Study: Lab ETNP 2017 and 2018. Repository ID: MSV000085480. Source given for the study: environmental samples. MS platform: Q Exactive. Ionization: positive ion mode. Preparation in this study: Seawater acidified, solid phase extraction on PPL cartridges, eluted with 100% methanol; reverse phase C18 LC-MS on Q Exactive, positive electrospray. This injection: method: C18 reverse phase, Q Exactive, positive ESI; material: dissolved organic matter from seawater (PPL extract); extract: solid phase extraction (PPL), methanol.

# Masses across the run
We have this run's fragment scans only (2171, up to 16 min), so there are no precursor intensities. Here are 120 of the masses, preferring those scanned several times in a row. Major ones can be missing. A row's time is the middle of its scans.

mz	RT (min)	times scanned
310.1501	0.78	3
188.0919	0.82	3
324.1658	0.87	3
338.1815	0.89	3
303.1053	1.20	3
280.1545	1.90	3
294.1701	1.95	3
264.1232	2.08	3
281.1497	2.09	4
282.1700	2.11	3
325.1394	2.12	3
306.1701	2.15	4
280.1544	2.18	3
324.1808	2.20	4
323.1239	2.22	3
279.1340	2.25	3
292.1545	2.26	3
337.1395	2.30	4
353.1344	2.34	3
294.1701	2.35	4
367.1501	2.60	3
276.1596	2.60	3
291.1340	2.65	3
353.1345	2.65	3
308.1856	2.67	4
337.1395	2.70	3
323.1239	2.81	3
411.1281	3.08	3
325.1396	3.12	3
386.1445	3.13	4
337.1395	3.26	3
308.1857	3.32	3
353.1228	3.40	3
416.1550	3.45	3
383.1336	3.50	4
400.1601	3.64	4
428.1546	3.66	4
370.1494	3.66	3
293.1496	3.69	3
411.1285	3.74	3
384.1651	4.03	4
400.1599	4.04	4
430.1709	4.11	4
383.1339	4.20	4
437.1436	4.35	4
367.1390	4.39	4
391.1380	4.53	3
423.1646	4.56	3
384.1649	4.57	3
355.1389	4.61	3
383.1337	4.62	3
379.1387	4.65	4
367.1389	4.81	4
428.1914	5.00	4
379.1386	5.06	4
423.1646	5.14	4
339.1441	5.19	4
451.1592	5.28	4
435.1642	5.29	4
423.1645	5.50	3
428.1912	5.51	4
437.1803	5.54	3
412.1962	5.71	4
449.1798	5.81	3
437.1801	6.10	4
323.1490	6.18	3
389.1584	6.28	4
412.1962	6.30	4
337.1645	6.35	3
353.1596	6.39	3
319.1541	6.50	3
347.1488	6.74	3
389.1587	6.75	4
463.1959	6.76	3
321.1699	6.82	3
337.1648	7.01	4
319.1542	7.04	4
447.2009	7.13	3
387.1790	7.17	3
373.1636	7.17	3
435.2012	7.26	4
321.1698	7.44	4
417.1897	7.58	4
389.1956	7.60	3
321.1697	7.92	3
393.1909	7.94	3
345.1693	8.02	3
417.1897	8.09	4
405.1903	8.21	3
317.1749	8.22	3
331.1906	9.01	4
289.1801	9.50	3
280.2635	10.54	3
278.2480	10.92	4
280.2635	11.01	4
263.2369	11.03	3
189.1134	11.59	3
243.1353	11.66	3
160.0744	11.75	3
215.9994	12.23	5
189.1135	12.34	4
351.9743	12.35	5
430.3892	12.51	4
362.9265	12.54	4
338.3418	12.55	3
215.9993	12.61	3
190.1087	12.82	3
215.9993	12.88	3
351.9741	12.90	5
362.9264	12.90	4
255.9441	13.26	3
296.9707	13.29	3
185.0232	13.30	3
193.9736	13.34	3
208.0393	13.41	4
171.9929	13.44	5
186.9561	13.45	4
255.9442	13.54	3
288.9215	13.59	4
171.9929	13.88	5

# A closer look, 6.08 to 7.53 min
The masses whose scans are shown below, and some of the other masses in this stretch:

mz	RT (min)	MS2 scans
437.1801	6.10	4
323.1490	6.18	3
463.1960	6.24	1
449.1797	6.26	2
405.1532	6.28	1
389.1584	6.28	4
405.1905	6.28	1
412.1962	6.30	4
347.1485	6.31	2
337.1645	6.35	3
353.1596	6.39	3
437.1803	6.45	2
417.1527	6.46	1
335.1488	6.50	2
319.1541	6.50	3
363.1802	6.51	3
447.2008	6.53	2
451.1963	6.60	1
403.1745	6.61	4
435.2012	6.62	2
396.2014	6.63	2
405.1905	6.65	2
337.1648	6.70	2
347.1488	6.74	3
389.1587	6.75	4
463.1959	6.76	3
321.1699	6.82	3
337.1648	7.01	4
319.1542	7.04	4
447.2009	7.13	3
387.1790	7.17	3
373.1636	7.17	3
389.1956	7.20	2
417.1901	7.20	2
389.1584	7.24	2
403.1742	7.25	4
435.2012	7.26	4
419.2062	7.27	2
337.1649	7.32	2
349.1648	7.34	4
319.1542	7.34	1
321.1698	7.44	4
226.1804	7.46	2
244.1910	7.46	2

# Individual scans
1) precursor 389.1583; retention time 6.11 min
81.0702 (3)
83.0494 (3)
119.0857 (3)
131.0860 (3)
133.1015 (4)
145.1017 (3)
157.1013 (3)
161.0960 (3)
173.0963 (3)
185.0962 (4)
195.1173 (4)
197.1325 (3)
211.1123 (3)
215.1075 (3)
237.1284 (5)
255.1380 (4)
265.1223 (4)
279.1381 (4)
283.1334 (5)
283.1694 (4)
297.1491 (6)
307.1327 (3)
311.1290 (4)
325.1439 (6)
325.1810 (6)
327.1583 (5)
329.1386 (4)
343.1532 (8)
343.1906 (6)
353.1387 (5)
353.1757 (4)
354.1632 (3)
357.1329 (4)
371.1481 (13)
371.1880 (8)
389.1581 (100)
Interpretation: Best ion formula, uncertain: C21H25O7+. This scan alone may not settle the call. Estimated probability 0.85.
Peak formulas, by exact mass: 81.0702 C6H9+; 83.0494 C5H7O+; 119.0857 C9H11+; 131.0860 C10H11+; 133.1015 C10H13+; 145.1017 C11H13+; 157.1013 C12H13+; 161.0960 C11H13O+; 173.0963 C12H13O+; 185.0962 C13H13O+; 195.1173 C15H15+; 197.1325 C15H17+; 211.1123 C15H15O+; 215.1075 C14H15O2+; 237.1284 C17H17O+; 255.1380 C17H19O2+; 265.1223 C18H17O2+; 279.1381 C19H19O2+; 283.1334 C18H19O3+; 283.1694 C19H23O2+; 297.1491 C19H21O3+ loss of C2H4O4; 307.1327 C20H19O3+; 311.1290 C19H19O4+ loss of C2H6O3; 325.1439 C20H21O4+ loss of CH2O2 + H2O; 329.1386 C19H21O5+ loss of C2H4O2; 343.1532 C20H23O5+ loss of CH2O2; 353.1387 C21H21O5+ loss of 2 H2O; 357.1329 C20H21O6+ loss of CH4O; 371.1481 C21H23O6+ loss of H2O; 389.1581 precursor

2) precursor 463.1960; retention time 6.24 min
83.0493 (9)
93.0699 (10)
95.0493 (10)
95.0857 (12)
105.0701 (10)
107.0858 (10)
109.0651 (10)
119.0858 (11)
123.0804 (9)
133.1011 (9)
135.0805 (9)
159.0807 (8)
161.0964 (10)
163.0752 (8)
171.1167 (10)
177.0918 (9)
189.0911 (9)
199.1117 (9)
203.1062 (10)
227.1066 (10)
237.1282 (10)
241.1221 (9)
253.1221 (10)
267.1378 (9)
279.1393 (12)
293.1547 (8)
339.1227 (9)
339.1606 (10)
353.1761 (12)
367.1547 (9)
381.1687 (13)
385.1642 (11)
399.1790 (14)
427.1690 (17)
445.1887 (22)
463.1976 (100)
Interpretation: Best ion formula, uncertain: C24H31O9+. Estimated probability 0.84.
Peak formulas, by exact mass: 83.0493 C5H7O+; 93.0699 C7H9+; 95.0493 C6H7O+; 95.0857 C7H11+; 105.0701 C8H9+; 107.0858 C8H11+; 109.0651 C7H9O+; 119.0858 C9H11+; 123.0804 C8H11O+; 133.1011 C10H13+; 135.0805 C9H11O+; 159.0807 C11H11O+; 161.0964 C11H13O+; 163.0752 C10H11O2+; 171.1167 C13H15+; 177.0918 C11H13O2+; 189.0911 C12H13O2+; 199.1117 C14H15O+; 203.1062 C13H15O2+; 227.1066 C15H15O2+; 237.1282 C17H17O+; 241.1221 C16H17O2+; 253.1221 C17H17O2+; 267.1378 C18H19O2+; 293.1547 C20H21O2+; 353.1761 C22H25O4+; 367.1547 C22H23O5+; 385.1642 C22H25O6+ loss of C2H6O3; 463.1976 precursor

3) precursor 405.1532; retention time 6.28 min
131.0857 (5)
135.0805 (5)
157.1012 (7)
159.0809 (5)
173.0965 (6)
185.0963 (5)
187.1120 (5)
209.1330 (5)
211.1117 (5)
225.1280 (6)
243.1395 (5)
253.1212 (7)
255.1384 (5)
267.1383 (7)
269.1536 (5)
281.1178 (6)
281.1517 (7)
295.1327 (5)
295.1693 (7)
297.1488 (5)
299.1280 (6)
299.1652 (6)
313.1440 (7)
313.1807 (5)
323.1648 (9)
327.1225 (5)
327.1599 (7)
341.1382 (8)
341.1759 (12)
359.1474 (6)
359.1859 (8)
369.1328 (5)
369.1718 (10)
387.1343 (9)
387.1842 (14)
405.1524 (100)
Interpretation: Composition C21H25O8+; not identified further. May be an in-source fragment. Estimated probability 0.94.
Peak formulas, by exact mass: 131.0857 C10H11+; 135.0805 C9H11O+; 157.1012 C12H13+; 159.0809 C11H11O+; 173.0965 C12H13O+; 185.0963 C13H13O+; 187.1120 C13H15O+; 209.1330 C16H17+; 211.1117 C15H15O+; 225.1280 C16H17O+; 255.1384 C17H19O2+; 267.1383 C18H19O2+; 269.1536 C18H21O2+; 281.1178 C18H17O3+; 295.1327 C19H19O3+; 297.1488 C19H21O3+; 299.1280 C18H19O4+; 299.1652 C19H23O3+; 313.1440 C19H21O4+ loss of C2H4O4; 327.1225 C19H19O5+ loss of C2H6O3; 327.1599 C20H23O4+ loss of CH2O4; 341.1382 C20H21O5+ loss of CH2O2 + H2O; 369.1328 C21H21O6+ loss of 2 H2O; 405.1524 precursor

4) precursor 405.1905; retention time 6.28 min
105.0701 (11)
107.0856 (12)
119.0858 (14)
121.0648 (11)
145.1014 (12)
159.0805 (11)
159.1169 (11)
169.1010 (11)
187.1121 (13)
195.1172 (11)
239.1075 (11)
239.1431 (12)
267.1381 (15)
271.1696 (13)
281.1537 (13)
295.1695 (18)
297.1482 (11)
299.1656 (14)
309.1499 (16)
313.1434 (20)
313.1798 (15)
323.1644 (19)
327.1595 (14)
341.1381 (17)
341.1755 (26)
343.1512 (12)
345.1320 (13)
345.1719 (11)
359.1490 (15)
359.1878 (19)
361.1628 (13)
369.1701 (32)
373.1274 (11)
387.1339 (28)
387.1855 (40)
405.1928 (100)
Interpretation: Likely formula C22H28O7 ([M+H]+, ion C22H29O7+). Estimated probability 0.84.
Peak formulas, by exact mass: 105.0701 C8H9+; 107.0856 C8H11+; 119.0858 C9H11+; 121.0648 C8H9O+; 145.1014 C11H13+; 159.0805 C11H11O+; 159.1169 C12H15+; 169.1010 C13H13+; 187.1121 C13H15O+; 195.1172 C15H15+; 239.1075 C16H15O2+; 239.1431 C17H19O+; 267.1381 C18H19O2+; 271.1696 C18H23O2+; 281.1537 C19H21O2+; 295.1695 C20H23O2+; 297.1482 C19H21O3+; 313.1434 C19H21O4+ loss of C3H8O3; 313.1798 C20H25O3+ loss of C2H4O4; 323.1644 C21H23O3+; 327.1595 C20H23O4+ loss of C2H6O3; 341.1381 C20H21O5+; 341.1755 C21H25O4+ loss of CH2O2 + H2O; 359.1490 C20H23O6+ loss of C2H6O; 369.1701 C22H25O5+ loss of 2 H2O; 405.1928 precursor

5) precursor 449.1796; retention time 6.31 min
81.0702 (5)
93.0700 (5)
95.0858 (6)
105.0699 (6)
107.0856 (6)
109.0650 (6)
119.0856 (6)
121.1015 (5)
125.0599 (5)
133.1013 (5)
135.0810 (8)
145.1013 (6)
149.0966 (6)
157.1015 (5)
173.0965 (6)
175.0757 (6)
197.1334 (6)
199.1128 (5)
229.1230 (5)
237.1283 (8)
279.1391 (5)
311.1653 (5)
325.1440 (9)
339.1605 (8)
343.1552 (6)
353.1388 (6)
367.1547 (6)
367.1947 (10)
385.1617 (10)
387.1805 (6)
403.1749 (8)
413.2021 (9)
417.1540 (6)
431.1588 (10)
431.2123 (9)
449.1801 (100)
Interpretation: Best ion formula, uncertain: C23H29O9+. This scan alone may not settle the call. Estimated probability 0.83.
Peak formulas, by exact mass: 81.0702 C6H9+; 93.0700 C7H9+; 95.0858 C7H11+; 105.0699 C8H9+; 107.0856 C8H11+; 109.0650 C7H9O+; 119.0856 C9H11+; 121.1015 C9H13+; 125.0599 C7H9O2+; 133.1013 C10H13+; 135.0810 C9H11O+; 145.1013 C11H13+; 149.0966 C10H13O+; 157.1015 C12H13+; 173.0965 C12H13O+; 175.0757 C11H11O2+; 197.1334 C15H17+; 199.1128 C14H15O+; 229.1230 C15H17O2+; 237.1283 C17H17O+; 279.1391 C19H19O2+; 311.1653 C20H23O3+; 325.1440 C20H21O4+; 339.1605 C21H23O4+; 343.1552 C20H23O5+; 353.1388 C21H21O5+; 367.1547 C22H23O5+; 387.1805 C22H27O6+ loss of CH2O3; 403.1749 C22H27O7+ loss of CH2O2; 417.1540 C22H25O8+ loss of CH4O; 449.1801 precursor

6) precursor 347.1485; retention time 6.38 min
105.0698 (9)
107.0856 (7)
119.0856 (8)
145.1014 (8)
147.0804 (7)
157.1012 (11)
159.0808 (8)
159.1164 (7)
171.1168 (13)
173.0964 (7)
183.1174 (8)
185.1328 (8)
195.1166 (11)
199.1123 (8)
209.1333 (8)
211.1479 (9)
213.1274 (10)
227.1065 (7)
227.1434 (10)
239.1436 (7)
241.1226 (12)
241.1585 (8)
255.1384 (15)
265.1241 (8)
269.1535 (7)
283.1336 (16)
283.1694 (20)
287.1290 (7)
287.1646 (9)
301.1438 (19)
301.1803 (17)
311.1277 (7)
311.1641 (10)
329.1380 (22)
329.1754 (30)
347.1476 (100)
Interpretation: Likely formula C19H22O6 ([M+H]+, ion C19H23O6+). Estimated probability 0.78.
Possible structures for C19H22O6 [M+H]+ (probability): Gibberellic acid, C=C1CC23CC1(O)CCC2C12C=CC(O)C(C)(C(=O)O1)C2C3C(=O)O, p=17%; Ponalactone A, CC(C)C1OC(=O)C=C2C1=CC1OC(=O)C3(C)C(O)C4OC4C2(C)C13, p=6%; not listed, p=77%
Peak formulas, by exact mass: 105.0698 C8H9+; 107.0856 C8H11+; 119.0856 C9H11+; 145.1014 C11H13+; 147.0804 C10H11O+; 157.1012 C12H13+; 159.0808 C11H11O+; 159.1164 C12H15+; 171.1168 C13H15+; 173.0964 C12H13O+; 183.1174 C14H15+; 185.1328 C14H17+; 195.1166 C15H15+; 199.1123 C14H15O+; 209.1333 C16H17+; 211.1479 C16H19+; 213.1274 C15H17O+; 227.1065 C15H15O2+; 227.1434 C16H19O+; 239.1436 C17H19O+; 241.1226 C16H17O2+; 241.1585 C17H21O+; 255.1384 C17H19O2+ loss of C2H4O4; 269.1535 C18H21O2+ loss of CH2O4; 283.1336 C18H19O3+ loss of CH2O2 + H2O; 287.1290 C17H19O4+ loss of C2H4O2; 301.1438 C18H21O4+ loss of CH2O2; 311.1277 C19H19O4+ loss of 2 H2O; 329.1380 C19H21O5+ loss of H2O; 347.1476 precursor

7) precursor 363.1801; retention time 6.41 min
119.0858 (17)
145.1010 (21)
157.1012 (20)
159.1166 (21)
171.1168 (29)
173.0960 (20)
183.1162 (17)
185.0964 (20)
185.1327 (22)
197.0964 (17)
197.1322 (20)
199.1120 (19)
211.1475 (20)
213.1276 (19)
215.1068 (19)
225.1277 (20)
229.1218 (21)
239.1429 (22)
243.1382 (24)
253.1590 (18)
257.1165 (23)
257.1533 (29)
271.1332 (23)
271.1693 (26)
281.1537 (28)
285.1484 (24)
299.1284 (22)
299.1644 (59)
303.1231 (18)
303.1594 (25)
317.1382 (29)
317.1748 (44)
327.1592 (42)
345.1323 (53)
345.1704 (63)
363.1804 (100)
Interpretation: Likely formula C20H26O6 ([M+H]+, ion C20H27O6+). Estimated probability 0.90.
Peak formulas, by exact mass: 119.0858 C9H11+; 145.1010 C11H13+; 157.1012 C12H13+; 159.1166 C12H15+; 171.1168 C13H15+; 173.0960 C12H13O+; 183.1162 C14H15+; 185.0964 C13H13O+; 185.1327 C14H17+; 197.0964 C14H13O+; 197.1322 C15H17+; 199.1120 C14H15O+; 211.1475 C16H19+; 213.1276 C15H17O+; 215.1068 C14H15O2+; 225.1277 C16H17O+; 229.1218 C15H17O2+; 239.1429 C17H19O+; 243.1382 C16H19O2+; 253.1590 C18H21O+; 257.1165 C16H17O3+; 257.1533 C17H21O2+; 271.1332 C17H19O3+ loss of C3H8O3; 271.1693 C18H23O2+ loss of C2H4O4; 281.1537 C19H21O2+; 285.1484 C18H21O3+ loss of C2H6O3; 299.1284 C18H19O4+; 299.1644 C19H23O3+ loss of CH2O2 + H2O; 303.1231 C17H19O5+ loss of C3H8O; 303.1594 C18H23O4+ loss of C2H4O2; 317.1382 C18H21O5+ loss of C2H6O; 317.1748 C19H25O4+ loss of CH2O2; 327.1592 C20H23O4+ loss of 2 H2O; 345.1704 C20H25O5+ loss of H2O; 363.1804 precursor

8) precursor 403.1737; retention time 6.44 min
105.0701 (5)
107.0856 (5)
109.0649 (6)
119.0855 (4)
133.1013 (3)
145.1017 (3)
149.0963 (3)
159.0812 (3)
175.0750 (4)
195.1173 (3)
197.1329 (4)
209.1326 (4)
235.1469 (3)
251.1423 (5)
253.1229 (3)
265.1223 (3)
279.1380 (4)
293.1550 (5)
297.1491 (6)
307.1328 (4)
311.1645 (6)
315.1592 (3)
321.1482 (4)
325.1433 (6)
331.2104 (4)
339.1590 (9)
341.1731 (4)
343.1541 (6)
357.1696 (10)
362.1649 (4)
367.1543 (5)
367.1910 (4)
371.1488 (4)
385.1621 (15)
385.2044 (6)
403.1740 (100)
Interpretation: Best ion formula, uncertain: C22H27O7+. This scan alone may not settle the call. Estimated probability 0.76.
Peak formulas, by exact mass: 105.0701 C8H9+; 107.0856 C8H11+; 109.0649 C7H9O+; 119.0855 C9H11+; 133.1013 C10H13+; 145.1017 C11H13+; 149.0963 C10H13O+; 159.0812 C11H11O+; 175.0750 C11H11O2+; 195.1173 C15H15+; 197.1329 C15H17+; 209.1326 C16H17+; 251.1423 C18H19O+; 253.1229 C17H17O2+; 265.1223 C18H17O2+; 279.1380 C19H19O2+; 297.1491 C19H21O3+; 307.1328 C20H19O3+; 311.1645 C20H23O3+ loss of C2H4O4; 315.1592 C19H23O4+ loss of C3H4O3; 321.1482 C21H21O3+; 325.1433 C20H21O4+ loss of C2H6O3; 339.1590 C21H23O4+ loss of CH2O2 + H2O; 343.1541 C20H23O5+ loss of C2H4O2; 357.1696 C21H25O5+ loss of CH2O2; 367.1543 C22H23O5+ loss of 2 H2O; 371.1488 C21H23O6+ loss of CH4O; 403.1740 precursor

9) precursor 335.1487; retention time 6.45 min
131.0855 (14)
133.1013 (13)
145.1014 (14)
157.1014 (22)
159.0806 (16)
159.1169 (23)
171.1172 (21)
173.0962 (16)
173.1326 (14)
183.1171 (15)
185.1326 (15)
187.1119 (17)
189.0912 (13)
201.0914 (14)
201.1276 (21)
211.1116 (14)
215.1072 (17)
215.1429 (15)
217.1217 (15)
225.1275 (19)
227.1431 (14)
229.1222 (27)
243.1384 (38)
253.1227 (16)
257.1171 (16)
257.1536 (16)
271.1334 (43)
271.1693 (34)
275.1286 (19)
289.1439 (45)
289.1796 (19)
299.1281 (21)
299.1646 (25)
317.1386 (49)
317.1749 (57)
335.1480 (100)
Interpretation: Likely formula C18H22O6 ([M+H]+, ion C18H23O6+). Estimated probability 0.75.
Peak formulas, by exact mass: 131.0855 C10H11+; 133.1013 C10H13+; 145.1014 C11H13+; 157.1014 C12H13+; 159.0806 C11H11O+; 159.1169 C12H15+; 171.1172 C13H15+; 173.0962 C12H13O+; 173.1326 C13H17+; 183.1171 C14H15+; 185.1326 C14H17+; 187.1119 C13H15O+; 189.0912 C12H13O2+; 201.0914 C13H13O2+; 201.1276 C14H17O+; 211.1116 C15H15O+; 215.1072 C14H15O2+; 215.1429 C15H19O+; 217.1217 C14H17O2+; 225.1275 C16H17O+; 227.1431 C16H19O+; 229.1222 C15H17O2+; 243.1384 C16H19O2+ loss of C2H4O4; 253.1227 C17H17O2+; 257.1171 C16H17O3+ loss of C2H6O3; 257.1536 C17H21O2+ loss of CH2O4; 271.1334 C17H19O3+ loss of CH2O2 + H2O; 275.1286 C16H19O4+ loss of C2H4O2; 289.1439 C17H21O4+ loss of CH2O2; 299.1281 C18H19O4+ loss of 2 H2O; 317.1386 C18H21O5+ loss of H2O; 335.1480 precursor

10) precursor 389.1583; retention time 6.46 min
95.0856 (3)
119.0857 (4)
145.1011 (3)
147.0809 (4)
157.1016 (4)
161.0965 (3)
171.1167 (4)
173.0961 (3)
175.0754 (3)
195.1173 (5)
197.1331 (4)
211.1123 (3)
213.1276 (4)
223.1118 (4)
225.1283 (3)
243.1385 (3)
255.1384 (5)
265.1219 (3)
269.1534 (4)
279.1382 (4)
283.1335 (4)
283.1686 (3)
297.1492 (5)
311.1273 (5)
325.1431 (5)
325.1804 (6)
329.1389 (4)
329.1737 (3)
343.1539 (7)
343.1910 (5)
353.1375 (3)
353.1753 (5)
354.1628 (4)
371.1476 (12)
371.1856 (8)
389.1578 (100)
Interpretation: Reads as calcium adduct ion (CaC15H29N2O7+). Estimated probability 0.50.

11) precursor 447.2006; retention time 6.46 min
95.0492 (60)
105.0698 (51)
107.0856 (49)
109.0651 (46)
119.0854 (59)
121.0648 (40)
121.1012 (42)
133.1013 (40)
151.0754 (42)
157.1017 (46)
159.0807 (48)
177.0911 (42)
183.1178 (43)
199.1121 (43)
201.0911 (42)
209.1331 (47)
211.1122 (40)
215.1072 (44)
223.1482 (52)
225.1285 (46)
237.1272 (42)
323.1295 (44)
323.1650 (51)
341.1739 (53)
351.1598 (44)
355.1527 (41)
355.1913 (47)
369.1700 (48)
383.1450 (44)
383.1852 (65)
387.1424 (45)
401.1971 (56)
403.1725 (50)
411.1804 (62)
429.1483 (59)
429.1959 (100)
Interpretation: Best ion formula, uncertain: C24H31O8+. This scan alone may not settle the call. Estimated probability 0.89.
Peak formulas, by exact mass: 95.0492 C6H7O+; 105.0698 C8H9+; 107.0856 C8H11+; 109.0651 C7H9O+; 119.0854 C9H11+; 121.0648 C8H9O+; 121.1012 C9H13+; 133.1013 C10H13+; 151.0754 C9H11O2+; 157.1017 C12H13+; 159.0807 C11H11O+; 177.0911 C11H13O2+; 183.1178 C14H15+; 199.1121 C14H15O+; 201.0911 C13H13O2+; 209.1331 C16H17+; 211.1122 C15H15O+; 215.1072 C14H15O2+; 223.1482 C17H19+; 225.1285 C16H17O+; 237.1272 C17H17O+; 323.1650 C21H23O3+; 351.1598 C22H23O4+; 355.1913 C22H27O4+ loss of C2H4O4; 369.1700 C22H25O5+ loss of C2H6O3; 383.1852 C23H27O5+ loss of CH2O2 + H2O; 401.1971 C23H29O6+ loss of CH2O2; 411.1804 C24H27O6+ loss of 2 H2O

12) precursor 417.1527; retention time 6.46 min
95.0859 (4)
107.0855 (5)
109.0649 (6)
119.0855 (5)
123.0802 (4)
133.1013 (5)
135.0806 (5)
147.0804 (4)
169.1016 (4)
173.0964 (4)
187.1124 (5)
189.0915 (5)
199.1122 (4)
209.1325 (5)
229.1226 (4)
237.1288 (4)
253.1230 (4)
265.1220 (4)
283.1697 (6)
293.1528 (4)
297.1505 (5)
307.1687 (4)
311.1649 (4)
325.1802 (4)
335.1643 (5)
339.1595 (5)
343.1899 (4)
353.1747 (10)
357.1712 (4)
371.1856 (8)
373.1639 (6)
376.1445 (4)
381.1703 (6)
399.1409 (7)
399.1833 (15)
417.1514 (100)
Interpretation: Best ion formula, uncertain: C20H26NaO8+. Estimated probability 0.58.
Peak formulas, by exact mass: 95.0859 C7H11+; 107.0855 C8H11+; 109.0649 C7H9O+; 119.0855 C9H11+; 123.0802 C8H11O+; 133.1013 C10H13+; 135.0806 C9H11O+; 147.0804 C10H11O+; 169.1016 C13H13+; 173.0964 C12H13O+; 187.1124 C13H15O+; 189.0915 C12H13O2+; 199.1122 C14H15O+; 209.1325 C16H17+; 229.1226 C15H17O2+; 253.1230 C17H17O2+; 265.1220 C18H17O2+; 399.1409 C20H24NaO7+ loss of H2O; 417.1514 precursor

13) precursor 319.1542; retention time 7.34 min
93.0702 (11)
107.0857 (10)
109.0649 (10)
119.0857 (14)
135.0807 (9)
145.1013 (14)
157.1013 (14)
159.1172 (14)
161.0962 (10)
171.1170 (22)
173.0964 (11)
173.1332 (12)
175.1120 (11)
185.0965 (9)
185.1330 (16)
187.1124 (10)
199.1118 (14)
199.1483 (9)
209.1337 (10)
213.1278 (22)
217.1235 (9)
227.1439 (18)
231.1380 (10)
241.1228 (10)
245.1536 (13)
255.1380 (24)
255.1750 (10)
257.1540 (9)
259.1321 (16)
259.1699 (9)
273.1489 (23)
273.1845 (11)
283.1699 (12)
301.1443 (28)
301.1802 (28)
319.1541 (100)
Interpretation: Composition C18H23O5+; not identified further. Estimated probability 1.00.
Peak formulas, by exact mass: 93.0702 C7H9+; 107.0857 C8H11+; 109.0649 C7H9O+; 119.0857 C9H11+; 135.0807 C9H11O+; 145.1013 C11H13+; 157.1013 C12H13+; 159.1172 C12H15+; 161.0962 C11H13O+; 171.1170 C13H15+; 173.0964 C12H13O+; 173.1332 C13H17+; 175.1120 C12H15O+; 185.0965 C13H13O+; 185.1330 C14H17+; 187.1124 C13H15O+; 199.1118 C14H15O+; 199.1483 C15H19+; 213.1278 C15H17O+; 227.1439 C16H19O+ loss of C2H4O4; 231.1380 C15H19O2+ loss of C3H4O3; 241.1228 C16H17O2+ loss of C2H6O3; 245.1536 C16H21O2+ loss of C2H2O3; 255.1380 C17H19O2+ loss of CH2O2 + H2O; 257.1540 C17H21O2+ loss of CH2O3; 273.1489 C17H21O3+ loss of CH2O2; 301.1443 C18H21O4+ loss of H2O; 319.1541 precursor

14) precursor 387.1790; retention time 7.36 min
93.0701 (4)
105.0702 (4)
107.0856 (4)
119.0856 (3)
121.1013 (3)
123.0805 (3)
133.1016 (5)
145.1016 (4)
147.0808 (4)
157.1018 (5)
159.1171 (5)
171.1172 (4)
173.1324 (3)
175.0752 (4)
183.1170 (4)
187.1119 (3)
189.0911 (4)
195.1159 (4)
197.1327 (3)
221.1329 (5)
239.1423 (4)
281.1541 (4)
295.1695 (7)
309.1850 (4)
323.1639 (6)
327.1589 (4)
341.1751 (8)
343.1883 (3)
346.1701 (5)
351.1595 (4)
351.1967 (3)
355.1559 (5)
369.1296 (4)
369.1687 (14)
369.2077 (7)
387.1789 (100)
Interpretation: Best ion formula, uncertain: C22H27O6+. This scan alone may not settle the call. Estimated probability 0.88.
Peak formulas, by exact mass: 93.0701 C7H9+; 105.0702 C8H9+; 107.0856 C8H11+; 119.0856 C9H11+; 121.1013 C9H13+; 123.0805 C8H11O+; 133.1016 C10H13+; 145.1016 C11H13+; 147.0808 C10H11O+; 157.1018 C12H13+; 159.1171 C12H15+; 171.1172 C13H15+; 173.1324 C13H17+; 175.0752 C11H11O2+; 183.1170 C14H15+; 187.1119 C13H15O+; 189.0911 C12H13O2+; 197.1327 C15H17+; 221.1329 C17H17+; 281.1541 C19H21O2+; 295.1695 C20H23O2+ loss of C2H4O4; 309.1850 C21H25O2+ loss of CH2O4; 323.1639 C21H23O3+ loss of CH2O2 + H2O; 327.1589 C20H23O4+ loss of C2H4O2; 341.1751 C21H25O4+ loss of CH2O2; 351.1595 C22H23O4+ loss of 2 H2O; 387.1789 precursor

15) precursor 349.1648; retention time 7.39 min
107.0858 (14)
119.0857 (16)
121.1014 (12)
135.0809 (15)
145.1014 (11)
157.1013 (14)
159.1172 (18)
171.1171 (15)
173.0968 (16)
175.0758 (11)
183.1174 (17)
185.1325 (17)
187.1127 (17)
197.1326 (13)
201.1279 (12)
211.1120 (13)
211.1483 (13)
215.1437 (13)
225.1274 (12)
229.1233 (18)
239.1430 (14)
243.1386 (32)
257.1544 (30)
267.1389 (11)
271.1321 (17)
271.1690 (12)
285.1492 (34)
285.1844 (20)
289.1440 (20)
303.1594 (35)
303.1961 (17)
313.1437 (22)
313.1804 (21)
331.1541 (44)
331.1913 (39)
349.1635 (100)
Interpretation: Likely formula C19H24O6 ([M+H]+, ion C19H25O6+). Estimated probability 0.88.
Peak formulas, by exact mass: 107.0858 C8H11+; 119.0857 C9H11+; 121.1014 C9H13+; 135.0809 C9H11O+; 145.1014 C11H13+; 157.1013 C12H13+; 159.1172 C12H15+; 171.1171 C13H15+; 173.0968 C12H13O+; 175.0758 C11H11O2+; 183.1174 C14H15+; 185.1325 C14H17+; 187.1127 C13H15O+; 197.1326 C15H17+; 201.1279 C14H17O+; 211.1120 C15H15O+; 211.1483 C16H19+; 215.1437 C15H19O+; 225.1274 C16H17O+; 229.1233 C15H17O2+; 239.1430 C17H19O+; 243.1386 C16H19O2+; 257.1544 C17H21O2+ loss of C2H4O4; 267.1389 C18H19O2+; 271.1321 C17H19O3+ loss of C2H6O3; 271.1690 C18H23O2+ loss of CH2O4; 285.1492 C18H21O3+ loss of CH2O2 + H2O; 289.1440 C17H21O4+ loss of C2H4O2; 303.1594 C18H23O4+ loss of CH2O2; 313.1437 C19H21O4+ loss of 2 H2O; 331.1541 C19H23O5+ loss of H2O; 349.1635 precursor

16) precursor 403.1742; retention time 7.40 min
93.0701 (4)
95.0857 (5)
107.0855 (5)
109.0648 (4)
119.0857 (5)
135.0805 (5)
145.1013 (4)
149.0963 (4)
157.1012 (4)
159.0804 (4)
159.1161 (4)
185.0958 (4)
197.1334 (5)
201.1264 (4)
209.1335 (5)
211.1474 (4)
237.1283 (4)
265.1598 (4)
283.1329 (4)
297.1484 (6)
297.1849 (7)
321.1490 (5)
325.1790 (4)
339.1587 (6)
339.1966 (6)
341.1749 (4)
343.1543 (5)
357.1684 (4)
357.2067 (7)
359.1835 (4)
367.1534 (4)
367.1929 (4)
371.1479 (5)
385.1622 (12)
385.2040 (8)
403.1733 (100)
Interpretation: Composition C22H27O7+; not identified further. This scan alone may not settle the call. Estimated probability 0.92.
Peak formulas, by exact mass: 93.0701 C7H9+; 95.0857 C7H11+; 107.0855 C8H11+; 109.0648 C7H9O+; 119.0857 C9H11+; 135.0805 C9H11O+; 145.1013 C11H13+; 149.0963 C10H13O+; 157.1012 C12H13+; 159.0804 C11H11O+; 159.1161 C12H15+; 185.0958 C13H13O+; 197.1334 C15H17+; 209.1335 C16H17+; 211.1474 C16H19+; 237.1283 C17H17O+; 265.1598 C19H21O+; 283.1329 C18H19O3+; 297.1484 C19H21O3+; 297.1849 C20H25O2+; 321.1490 C21H21O3+; 339.1587 C21H23O4+ loss of CH2O2 + H2O; 341.1749 C21H25O4+ loss of CH2O3; 343.1543 C20H23O5+ loss of C2H4O2; 367.1534 C22H23O5+ loss of 2 H2O; 403.1733 precursor

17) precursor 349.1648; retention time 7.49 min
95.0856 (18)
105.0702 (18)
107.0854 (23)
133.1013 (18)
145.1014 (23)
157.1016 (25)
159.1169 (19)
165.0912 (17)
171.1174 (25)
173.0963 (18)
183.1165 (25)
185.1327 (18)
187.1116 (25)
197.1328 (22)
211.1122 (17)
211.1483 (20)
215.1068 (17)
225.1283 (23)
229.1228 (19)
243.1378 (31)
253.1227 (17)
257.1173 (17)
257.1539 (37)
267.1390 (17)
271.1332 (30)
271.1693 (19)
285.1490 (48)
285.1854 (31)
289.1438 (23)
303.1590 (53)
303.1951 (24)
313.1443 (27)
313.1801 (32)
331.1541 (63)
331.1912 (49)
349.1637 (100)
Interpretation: Likely formula C19H24O6 ([M+H]+, ion C19H25O6+). Estimated probability 0.88.
Peak formulas, by exact mass: 95.0856 C7H11+; 105.0702 C8H9+; 107.0854 C8H11+; 133.1013 C10H13+; 145.1014 C11H13+; 157.1016 C12H13+; 159.1169 C12H15+; 165.0912 C10H13O2+; 171.1174 C13H15+; 173.0963 C12H13O+; 183.1165 C14H15+; 185.1327 C14H17+; 187.1116 C13H15O+; 197.1328 C15H17+; 211.1122 C15H15O+; 211.1483 C16H19+; 215.1068 C14H15O2+; 225.1283 C16H17O+; 229.1228 C15H17O2+; 243.1378 C16H19O2+; 253.1227 C17H17O2+; 257.1173 C16H17O3+ loss of C3H8O3; 257.1539 C17H21O2+ loss of C2H4O4; 267.1390 C18H19O2+; 271.1332 C17H19O3+ loss of C2H6O3; 271.1693 C18H23O2+ loss of CH2O4; 285.1490 C18H21O3+ loss of CH2O2 + H2O; 289.1438 C17H21O4+ loss of C2H4O2; 303.1590 C18H23O4+ loss of CH2O2; 313.1443 C19H21O4+ loss of 2 H2O; 331.1541 C19H23O5+ loss of H2O; 349.1637 precursor

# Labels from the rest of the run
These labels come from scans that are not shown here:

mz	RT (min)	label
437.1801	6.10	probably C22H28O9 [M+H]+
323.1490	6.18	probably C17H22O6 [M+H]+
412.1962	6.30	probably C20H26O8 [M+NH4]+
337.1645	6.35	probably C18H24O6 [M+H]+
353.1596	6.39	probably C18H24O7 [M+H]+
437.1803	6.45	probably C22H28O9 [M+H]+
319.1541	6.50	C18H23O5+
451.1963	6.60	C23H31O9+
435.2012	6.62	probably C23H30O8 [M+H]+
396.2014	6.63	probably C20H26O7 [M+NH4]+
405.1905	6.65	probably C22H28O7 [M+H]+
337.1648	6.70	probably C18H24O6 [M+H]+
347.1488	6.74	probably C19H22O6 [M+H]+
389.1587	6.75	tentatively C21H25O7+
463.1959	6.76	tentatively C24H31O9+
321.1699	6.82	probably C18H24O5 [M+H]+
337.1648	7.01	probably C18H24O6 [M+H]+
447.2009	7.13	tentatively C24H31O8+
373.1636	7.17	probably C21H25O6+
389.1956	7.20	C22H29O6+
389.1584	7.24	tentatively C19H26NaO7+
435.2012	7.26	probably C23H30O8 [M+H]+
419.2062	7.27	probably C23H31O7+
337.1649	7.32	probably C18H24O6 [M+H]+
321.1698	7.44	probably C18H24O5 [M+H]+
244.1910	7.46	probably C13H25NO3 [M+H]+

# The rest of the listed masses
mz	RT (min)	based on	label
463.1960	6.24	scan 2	tentatively C24H31O9+
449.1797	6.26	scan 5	tentatively C23H29O9+
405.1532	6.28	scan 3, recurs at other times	probably C21H25O8+ (perhaps background, or a peak's tail)
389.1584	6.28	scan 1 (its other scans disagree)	tentatively C21H25O7+
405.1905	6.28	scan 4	probably C22H28O7 [M+H]+
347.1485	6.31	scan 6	probably C19H22O6 [M+H]+
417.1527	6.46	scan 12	tentatively C20H26NaO8+
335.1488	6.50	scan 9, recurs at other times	probably C18H22O6 [M+H]+ (perhaps background, or a peak's tail)
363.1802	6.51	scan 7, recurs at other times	probably C20H26O6 [M+H]+ (perhaps background, or a peak's tail)
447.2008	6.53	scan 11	tentatively C24H31O8+
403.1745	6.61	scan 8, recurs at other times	tentatively C22H27O7+ (perhaps background, or a peak's tail)
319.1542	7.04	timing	probably [M+H-H2O]+ of the molecule that gives 337.1648 (C18H24O6)
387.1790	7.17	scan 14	tentatively C22H27O6+
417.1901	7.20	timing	probably [M+H-H2O]+ of the molecule that gives 435.2012 (C23H30O8)
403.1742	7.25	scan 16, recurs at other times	probably C22H27O7+ (perhaps background, or a peak's tail)
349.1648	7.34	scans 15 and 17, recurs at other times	probably C19H24O6 [M+H]+ (perhaps background, or a peak's tail)
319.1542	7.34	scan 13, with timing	probably [M+H-H2O]+ of the molecule that gives 337.1649 (C18H24O6)
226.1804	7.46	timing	probably [M+H-H2O]+ of the molecule that gives 244.1910 (C13H25NO3)

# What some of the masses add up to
- At 7.01 min, 2 masses probably come from one molecule, C18H24O6: 337.1648 [M+H]+ and 319.1542 [M+H-H2O]+.
- At 7.26 min, 2 masses probably come from one molecule, C23H30O8: 435.2012 [M+H]+ and 417.1901 [M+H-H2O]+.
- At 7.32 min, 2 masses probably come from one molecule, C18H24O6: 337.1649 [M+H]+ and 319.1542 [M+H-H2O]+.
- At 7.46 min, 2 masses probably come from one molecule, C13H25NO3: 244.1910 [M+H]+ and 226.1804 [M+H-H2O]+.